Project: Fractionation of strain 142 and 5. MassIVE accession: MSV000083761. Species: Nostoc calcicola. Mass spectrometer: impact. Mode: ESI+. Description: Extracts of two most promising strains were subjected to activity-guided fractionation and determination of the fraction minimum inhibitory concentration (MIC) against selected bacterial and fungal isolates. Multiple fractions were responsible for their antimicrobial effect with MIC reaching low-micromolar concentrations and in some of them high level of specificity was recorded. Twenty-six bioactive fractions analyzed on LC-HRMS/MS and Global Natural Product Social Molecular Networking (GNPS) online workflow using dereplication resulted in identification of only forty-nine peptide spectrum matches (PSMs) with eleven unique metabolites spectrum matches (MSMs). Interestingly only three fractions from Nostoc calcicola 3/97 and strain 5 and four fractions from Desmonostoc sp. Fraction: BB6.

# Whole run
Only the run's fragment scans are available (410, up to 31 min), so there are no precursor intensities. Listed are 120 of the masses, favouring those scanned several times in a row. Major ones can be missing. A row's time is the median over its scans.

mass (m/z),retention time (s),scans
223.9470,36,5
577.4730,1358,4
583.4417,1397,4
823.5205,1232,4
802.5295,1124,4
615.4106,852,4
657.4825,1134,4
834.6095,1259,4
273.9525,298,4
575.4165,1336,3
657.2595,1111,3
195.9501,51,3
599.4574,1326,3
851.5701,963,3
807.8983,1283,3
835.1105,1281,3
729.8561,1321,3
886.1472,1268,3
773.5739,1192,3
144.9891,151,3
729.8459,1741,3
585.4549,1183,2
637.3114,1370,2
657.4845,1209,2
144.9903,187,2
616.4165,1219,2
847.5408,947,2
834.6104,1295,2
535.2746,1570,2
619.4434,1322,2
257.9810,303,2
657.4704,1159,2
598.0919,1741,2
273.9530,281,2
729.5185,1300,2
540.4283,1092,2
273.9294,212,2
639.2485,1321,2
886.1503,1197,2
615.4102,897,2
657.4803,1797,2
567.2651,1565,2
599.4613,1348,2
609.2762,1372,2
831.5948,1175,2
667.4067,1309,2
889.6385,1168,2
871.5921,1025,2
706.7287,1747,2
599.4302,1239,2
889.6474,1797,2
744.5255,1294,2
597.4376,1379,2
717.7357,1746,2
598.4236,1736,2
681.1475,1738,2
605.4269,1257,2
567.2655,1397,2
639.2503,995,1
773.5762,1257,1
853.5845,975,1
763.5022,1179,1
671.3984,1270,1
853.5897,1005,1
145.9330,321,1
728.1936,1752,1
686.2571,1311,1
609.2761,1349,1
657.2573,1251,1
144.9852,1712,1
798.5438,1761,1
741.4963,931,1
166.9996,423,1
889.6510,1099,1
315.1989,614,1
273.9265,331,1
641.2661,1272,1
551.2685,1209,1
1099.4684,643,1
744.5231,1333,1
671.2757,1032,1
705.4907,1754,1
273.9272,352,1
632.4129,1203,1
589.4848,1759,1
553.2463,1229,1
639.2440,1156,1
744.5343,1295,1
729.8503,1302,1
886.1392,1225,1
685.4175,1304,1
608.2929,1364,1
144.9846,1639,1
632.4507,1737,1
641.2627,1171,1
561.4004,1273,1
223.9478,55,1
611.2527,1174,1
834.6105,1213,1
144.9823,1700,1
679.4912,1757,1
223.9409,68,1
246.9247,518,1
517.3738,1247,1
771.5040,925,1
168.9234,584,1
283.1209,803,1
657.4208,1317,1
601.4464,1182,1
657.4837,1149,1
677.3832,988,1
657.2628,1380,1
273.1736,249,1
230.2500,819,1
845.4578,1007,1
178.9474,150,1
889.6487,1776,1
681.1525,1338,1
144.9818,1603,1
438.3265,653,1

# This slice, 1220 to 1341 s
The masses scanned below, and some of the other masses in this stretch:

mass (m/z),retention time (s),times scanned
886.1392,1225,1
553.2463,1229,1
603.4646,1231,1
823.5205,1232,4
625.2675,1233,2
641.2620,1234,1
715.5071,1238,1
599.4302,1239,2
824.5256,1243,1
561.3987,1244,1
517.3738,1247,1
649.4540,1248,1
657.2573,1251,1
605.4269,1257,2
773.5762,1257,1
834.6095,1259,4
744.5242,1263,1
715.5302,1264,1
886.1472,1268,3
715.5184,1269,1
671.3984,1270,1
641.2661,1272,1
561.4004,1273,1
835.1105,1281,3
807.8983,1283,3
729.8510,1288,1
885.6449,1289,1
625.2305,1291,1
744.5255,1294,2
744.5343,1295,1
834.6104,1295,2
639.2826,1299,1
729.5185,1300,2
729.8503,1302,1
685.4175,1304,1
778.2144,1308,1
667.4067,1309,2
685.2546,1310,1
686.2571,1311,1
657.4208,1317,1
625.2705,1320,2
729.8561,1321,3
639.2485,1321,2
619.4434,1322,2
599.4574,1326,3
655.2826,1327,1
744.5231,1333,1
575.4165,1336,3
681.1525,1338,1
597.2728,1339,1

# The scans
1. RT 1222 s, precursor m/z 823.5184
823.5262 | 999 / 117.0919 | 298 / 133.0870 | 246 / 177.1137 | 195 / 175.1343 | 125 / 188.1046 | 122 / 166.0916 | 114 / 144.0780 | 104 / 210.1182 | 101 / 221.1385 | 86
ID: Not annotated.

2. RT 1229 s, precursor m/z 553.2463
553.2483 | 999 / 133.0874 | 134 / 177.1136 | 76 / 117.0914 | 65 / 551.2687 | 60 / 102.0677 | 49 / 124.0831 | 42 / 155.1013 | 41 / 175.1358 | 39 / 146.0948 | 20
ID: No confident match or formula.

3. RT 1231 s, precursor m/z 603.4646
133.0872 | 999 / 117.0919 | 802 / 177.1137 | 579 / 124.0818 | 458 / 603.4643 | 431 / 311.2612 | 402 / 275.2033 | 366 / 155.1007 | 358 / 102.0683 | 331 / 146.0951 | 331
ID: Unassigned.

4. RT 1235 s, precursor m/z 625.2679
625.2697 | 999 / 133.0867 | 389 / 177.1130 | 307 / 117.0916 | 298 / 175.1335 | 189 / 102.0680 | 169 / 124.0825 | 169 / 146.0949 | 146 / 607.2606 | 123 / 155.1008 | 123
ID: Level 4: C34H40F2N2O5P+.
Peak assignments:
- 117.0916 = C6H13O2+
- 607.2606 = C34H38F2N2O4P+ (H2O lost)
- 625.2697 = C34H40F2N2O5P+ precursor

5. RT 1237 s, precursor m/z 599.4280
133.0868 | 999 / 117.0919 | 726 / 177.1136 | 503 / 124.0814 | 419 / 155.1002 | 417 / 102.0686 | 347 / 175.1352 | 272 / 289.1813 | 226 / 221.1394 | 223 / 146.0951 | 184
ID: No confident match or formula.

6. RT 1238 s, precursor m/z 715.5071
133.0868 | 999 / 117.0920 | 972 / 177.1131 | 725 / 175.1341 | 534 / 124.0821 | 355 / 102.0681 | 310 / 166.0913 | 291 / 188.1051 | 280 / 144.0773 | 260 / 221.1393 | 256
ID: No annotation.

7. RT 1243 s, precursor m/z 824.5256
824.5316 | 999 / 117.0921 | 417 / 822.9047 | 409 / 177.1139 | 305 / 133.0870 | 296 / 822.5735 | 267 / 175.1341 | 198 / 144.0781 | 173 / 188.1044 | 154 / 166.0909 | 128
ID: No annotation.

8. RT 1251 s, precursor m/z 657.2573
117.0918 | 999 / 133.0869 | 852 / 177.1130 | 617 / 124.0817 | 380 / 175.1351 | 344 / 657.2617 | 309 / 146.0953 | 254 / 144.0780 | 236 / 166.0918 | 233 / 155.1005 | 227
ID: No confident match or formula.

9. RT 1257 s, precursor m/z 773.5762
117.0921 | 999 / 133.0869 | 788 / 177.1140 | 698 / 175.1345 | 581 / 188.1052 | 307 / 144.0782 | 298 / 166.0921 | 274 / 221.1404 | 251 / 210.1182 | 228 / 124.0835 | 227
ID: Tentative composition C39H81O14+. This scan alone may not settle the call.
Peak assignments:
- 117.0921 = C6H13O2+

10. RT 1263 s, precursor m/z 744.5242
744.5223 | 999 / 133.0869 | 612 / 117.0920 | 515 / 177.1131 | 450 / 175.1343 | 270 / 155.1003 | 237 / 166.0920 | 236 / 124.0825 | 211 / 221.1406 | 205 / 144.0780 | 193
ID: No annotation.

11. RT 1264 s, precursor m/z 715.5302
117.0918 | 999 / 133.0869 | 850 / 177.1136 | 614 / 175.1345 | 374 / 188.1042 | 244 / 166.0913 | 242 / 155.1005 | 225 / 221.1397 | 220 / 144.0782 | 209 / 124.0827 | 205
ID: Ion C36H75O13+, likely [M+H]+ of C36H74O13; structure open.
Peak assignments:
- 117.0918 = C6H13O2+

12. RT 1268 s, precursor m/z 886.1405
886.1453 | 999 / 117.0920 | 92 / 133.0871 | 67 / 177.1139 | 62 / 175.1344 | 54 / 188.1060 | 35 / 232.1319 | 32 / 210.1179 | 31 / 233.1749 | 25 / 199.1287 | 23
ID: No confident match or formula.

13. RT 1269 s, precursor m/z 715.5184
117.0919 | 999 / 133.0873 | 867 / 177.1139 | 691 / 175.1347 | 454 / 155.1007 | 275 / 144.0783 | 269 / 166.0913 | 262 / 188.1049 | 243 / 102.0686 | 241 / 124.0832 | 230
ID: Tentative composition C36H75O13+.
Peak assignments:
- 117.0919 = C6H13O2+

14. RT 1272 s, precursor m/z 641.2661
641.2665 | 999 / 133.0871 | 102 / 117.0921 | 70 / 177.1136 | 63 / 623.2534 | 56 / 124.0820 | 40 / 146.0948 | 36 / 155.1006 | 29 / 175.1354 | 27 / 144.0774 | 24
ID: Ion C35H37N4O8+, likely [M+H]+ of C35H36N4O8; structure open.
Peak assignments:
- 117.0921 = C6H13O2+
- 623.2534 = C35H35N4O7+ (H2O lost)
- 641.2665 = C35H37N4O8+ precursor

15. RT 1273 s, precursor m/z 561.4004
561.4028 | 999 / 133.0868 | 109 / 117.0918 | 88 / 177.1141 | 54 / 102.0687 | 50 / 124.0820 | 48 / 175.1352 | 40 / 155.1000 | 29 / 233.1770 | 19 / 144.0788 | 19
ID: [M+Na]+ of C28H58O9; a weak lead is Octaethylene glycol monododecyl ether, CCCCCCCCCCCCOCCOCCOCCOCCOCCOCCOCCOCCO or something close to it.
Peak assignments:
- 117.0918 = C6H13O2+
- 561.4028 = C28H58NaO9+ precursor

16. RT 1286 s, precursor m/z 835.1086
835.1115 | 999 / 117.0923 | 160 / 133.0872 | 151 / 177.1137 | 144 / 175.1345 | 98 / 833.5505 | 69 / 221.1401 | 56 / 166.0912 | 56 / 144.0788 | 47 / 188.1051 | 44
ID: Unknown.

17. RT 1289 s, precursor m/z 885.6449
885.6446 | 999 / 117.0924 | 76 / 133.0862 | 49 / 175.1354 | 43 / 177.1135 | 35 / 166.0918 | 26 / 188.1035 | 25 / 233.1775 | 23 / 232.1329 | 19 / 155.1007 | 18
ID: No confident match or formula.

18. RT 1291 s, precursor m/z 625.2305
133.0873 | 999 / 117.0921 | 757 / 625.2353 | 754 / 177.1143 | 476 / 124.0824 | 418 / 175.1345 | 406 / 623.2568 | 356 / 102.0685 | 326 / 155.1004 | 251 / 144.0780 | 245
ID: No annotation.

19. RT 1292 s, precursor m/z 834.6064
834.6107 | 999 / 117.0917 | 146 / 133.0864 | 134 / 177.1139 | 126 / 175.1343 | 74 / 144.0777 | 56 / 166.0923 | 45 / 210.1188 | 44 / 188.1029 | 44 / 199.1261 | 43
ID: Unassigned.

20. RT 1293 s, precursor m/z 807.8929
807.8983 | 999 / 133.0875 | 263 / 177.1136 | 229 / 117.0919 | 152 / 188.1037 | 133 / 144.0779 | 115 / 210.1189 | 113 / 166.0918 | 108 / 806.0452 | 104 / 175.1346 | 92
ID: Unknown.

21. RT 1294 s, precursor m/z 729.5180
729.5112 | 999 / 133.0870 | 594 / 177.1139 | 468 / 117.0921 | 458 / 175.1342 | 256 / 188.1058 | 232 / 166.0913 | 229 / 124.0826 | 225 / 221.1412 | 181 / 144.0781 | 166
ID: No annotation.

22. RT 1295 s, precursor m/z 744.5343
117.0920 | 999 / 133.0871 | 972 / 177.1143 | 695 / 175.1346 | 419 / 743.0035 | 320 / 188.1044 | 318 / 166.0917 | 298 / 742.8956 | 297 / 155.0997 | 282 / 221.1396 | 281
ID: No confident match or formula.

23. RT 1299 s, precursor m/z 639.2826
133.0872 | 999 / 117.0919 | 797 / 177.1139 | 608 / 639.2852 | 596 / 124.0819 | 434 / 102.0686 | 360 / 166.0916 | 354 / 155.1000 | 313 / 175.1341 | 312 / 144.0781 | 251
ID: No annotation.

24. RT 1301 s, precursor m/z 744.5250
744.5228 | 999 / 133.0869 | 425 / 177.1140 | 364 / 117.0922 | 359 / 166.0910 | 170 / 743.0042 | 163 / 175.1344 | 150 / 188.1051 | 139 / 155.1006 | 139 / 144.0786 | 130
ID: Formula candidates: C40H75NO9P+, score 0.17.

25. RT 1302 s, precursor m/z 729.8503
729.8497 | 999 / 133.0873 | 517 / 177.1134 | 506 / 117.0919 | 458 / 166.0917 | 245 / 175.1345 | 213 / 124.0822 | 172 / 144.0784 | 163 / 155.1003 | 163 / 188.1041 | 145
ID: Unknown.

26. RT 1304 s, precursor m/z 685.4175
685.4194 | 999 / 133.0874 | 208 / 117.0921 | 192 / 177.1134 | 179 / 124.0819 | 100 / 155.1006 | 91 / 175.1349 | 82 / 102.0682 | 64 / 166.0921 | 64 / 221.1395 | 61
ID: No annotation.

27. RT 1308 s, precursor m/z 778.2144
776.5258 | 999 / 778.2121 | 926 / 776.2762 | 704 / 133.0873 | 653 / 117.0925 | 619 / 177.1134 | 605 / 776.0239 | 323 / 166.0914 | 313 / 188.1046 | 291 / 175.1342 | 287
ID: No annotation.

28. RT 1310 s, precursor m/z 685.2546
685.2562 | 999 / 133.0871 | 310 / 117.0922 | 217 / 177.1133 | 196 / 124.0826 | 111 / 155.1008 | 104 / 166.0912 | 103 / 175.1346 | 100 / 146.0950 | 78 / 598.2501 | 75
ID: No confident match or formula.

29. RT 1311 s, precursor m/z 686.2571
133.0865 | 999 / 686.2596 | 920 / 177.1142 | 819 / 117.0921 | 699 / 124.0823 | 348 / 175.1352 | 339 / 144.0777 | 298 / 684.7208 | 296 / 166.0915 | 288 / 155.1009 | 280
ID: Unassigned.

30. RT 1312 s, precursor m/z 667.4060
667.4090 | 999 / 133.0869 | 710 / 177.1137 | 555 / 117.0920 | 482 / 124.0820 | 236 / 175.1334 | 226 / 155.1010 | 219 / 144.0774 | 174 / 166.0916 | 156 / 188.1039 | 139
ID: Unknown.

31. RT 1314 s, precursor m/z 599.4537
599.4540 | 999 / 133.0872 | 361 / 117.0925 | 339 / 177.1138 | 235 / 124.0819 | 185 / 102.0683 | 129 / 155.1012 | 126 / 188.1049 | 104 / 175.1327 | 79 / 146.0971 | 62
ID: Unknown.

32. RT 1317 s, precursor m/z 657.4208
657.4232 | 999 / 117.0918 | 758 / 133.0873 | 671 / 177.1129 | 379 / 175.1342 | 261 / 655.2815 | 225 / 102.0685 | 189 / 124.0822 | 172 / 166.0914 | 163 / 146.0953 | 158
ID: No annotation.

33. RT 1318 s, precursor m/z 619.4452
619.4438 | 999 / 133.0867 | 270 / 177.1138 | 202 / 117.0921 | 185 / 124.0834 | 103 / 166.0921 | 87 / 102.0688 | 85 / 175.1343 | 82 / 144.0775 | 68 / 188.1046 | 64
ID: Ion C31H64NaO10+, likely [M+Na]+ of C31H64O10; structure open.
Peak assignments:
- 117.0921 = C6H13O2+
- 619.4438 = C31H64NaO10+ precursor

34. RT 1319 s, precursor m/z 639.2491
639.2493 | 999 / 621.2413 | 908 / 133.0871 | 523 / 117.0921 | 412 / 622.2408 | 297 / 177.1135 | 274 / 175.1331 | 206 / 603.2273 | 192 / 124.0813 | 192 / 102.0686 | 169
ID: Formula C34H29F3N8O2 ([M+H]+), rings plus double bonds: 23. No structure assigned.
Peak assignments:
- 117.0921 = C6H13O2+
- 603.2273 = C34H26F3N8+ (2 H2O lost)
- 621.2413 = C34H28F3N8O+ (H2O lost)
- 639.2493 = C34H30F3N8O2+ precursor

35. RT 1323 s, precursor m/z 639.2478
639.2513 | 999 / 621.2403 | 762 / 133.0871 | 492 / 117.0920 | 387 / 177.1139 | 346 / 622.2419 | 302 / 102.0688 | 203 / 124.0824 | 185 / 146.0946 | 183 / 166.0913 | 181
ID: Neutral losses: H2O to 621.2403.

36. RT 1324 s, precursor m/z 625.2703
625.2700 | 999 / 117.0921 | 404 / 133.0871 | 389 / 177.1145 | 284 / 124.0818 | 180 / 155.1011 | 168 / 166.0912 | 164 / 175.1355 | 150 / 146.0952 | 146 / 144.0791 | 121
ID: No annotation.

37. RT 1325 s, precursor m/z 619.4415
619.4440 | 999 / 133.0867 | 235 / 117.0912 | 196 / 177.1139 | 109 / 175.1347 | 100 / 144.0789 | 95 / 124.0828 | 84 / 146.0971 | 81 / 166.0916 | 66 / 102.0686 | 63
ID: Ion C31H64NaO10+, likely [M+Na]+ of C31H64O10; structure open.
Peak assignments:
- 117.0912 = C6H13O2+
- 619.4440 = C31H64NaO10+ precursor

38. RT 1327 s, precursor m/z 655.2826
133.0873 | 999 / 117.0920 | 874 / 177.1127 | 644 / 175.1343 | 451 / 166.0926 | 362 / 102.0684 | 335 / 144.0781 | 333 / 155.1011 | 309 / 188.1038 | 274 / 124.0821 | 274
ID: No annotation.

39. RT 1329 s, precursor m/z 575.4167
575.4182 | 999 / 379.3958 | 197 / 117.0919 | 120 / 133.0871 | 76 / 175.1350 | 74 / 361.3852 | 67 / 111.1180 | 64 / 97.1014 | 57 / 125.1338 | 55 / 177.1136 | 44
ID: Formula candidates: C31H59O9+, score 0.37; C35H59O4S+, score 0.24; C38H55O4+, score 0.15. Fragments with one fitting formula: 125.1338 C9H17+, 111.1180 C8H15+, 97.1014 C7H13+.

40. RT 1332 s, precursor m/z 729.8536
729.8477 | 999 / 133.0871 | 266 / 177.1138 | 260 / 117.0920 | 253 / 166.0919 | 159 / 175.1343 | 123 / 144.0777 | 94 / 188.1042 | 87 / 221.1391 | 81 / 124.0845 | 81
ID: Not annotated.

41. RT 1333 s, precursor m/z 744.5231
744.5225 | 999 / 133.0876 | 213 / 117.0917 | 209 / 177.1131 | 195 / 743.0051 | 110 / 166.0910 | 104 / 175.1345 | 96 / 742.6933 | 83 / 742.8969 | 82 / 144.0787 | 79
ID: Formula candidates: C40H75NO9P+, score 0.19.

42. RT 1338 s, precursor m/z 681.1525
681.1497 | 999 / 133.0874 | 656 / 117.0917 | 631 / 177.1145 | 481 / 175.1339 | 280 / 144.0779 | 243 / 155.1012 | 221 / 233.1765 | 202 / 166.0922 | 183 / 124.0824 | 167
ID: Unassigned.

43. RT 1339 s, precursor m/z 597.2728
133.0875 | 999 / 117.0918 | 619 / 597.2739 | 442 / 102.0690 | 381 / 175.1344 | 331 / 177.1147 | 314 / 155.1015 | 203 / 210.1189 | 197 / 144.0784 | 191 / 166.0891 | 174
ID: No confident match or formula.

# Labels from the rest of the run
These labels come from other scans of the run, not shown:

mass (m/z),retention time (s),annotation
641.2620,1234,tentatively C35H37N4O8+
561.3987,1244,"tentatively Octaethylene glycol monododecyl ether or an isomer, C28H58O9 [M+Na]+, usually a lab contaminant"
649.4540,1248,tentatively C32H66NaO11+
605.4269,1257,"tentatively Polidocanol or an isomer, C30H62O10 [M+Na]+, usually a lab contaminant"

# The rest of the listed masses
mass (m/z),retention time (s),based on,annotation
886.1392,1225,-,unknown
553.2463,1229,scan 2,unknown
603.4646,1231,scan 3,unknown
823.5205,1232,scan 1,unknown
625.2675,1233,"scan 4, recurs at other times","C34H40F2N2O5P+ (perhaps background, or a peak's tail)"
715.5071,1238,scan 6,unknown
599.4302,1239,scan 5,unknown
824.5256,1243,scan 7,unknown
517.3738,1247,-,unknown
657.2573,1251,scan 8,unknown
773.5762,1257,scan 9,tentatively C39H81O14+
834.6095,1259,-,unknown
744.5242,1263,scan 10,unknown
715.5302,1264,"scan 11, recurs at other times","probably C36H74O13 [M+H]+ (perhaps background, or a peak's tail)"
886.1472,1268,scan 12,unknown
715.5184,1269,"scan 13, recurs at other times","tentatively C36H75O13+ (perhaps background, or a peak's tail)"
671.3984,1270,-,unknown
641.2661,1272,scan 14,probably C35H36N4O8 [M+H]+
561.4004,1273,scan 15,"tentatively Octaethylene glycol monododecyl ether or an isomer, C28H58O9 [M+Na]+, usually a lab contaminant"
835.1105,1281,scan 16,unknown
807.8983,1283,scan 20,unknown
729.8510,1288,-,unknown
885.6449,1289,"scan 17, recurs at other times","unknown (perhaps background, or a peak's tail)"
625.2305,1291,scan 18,unknown
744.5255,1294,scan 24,unknown
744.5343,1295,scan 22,unknown
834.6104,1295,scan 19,unknown
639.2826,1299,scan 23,unknown
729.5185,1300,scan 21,unknown
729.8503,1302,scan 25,unknown
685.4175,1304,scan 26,unknown
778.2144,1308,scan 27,unknown
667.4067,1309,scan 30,unknown
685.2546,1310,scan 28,unknown
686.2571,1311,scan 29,unknown
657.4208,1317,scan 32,unknown
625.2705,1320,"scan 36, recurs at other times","unknown (perhaps background, or a peak's tail)"
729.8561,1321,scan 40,unknown
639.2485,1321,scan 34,probably C34H29F3N8O2 [M+H]+
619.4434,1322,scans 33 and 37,probably C31H64O10 [M+Na]+
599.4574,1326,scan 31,unknown
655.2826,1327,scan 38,unknown
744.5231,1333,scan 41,unknown
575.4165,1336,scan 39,unknown
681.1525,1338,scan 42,unknown
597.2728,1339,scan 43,unknown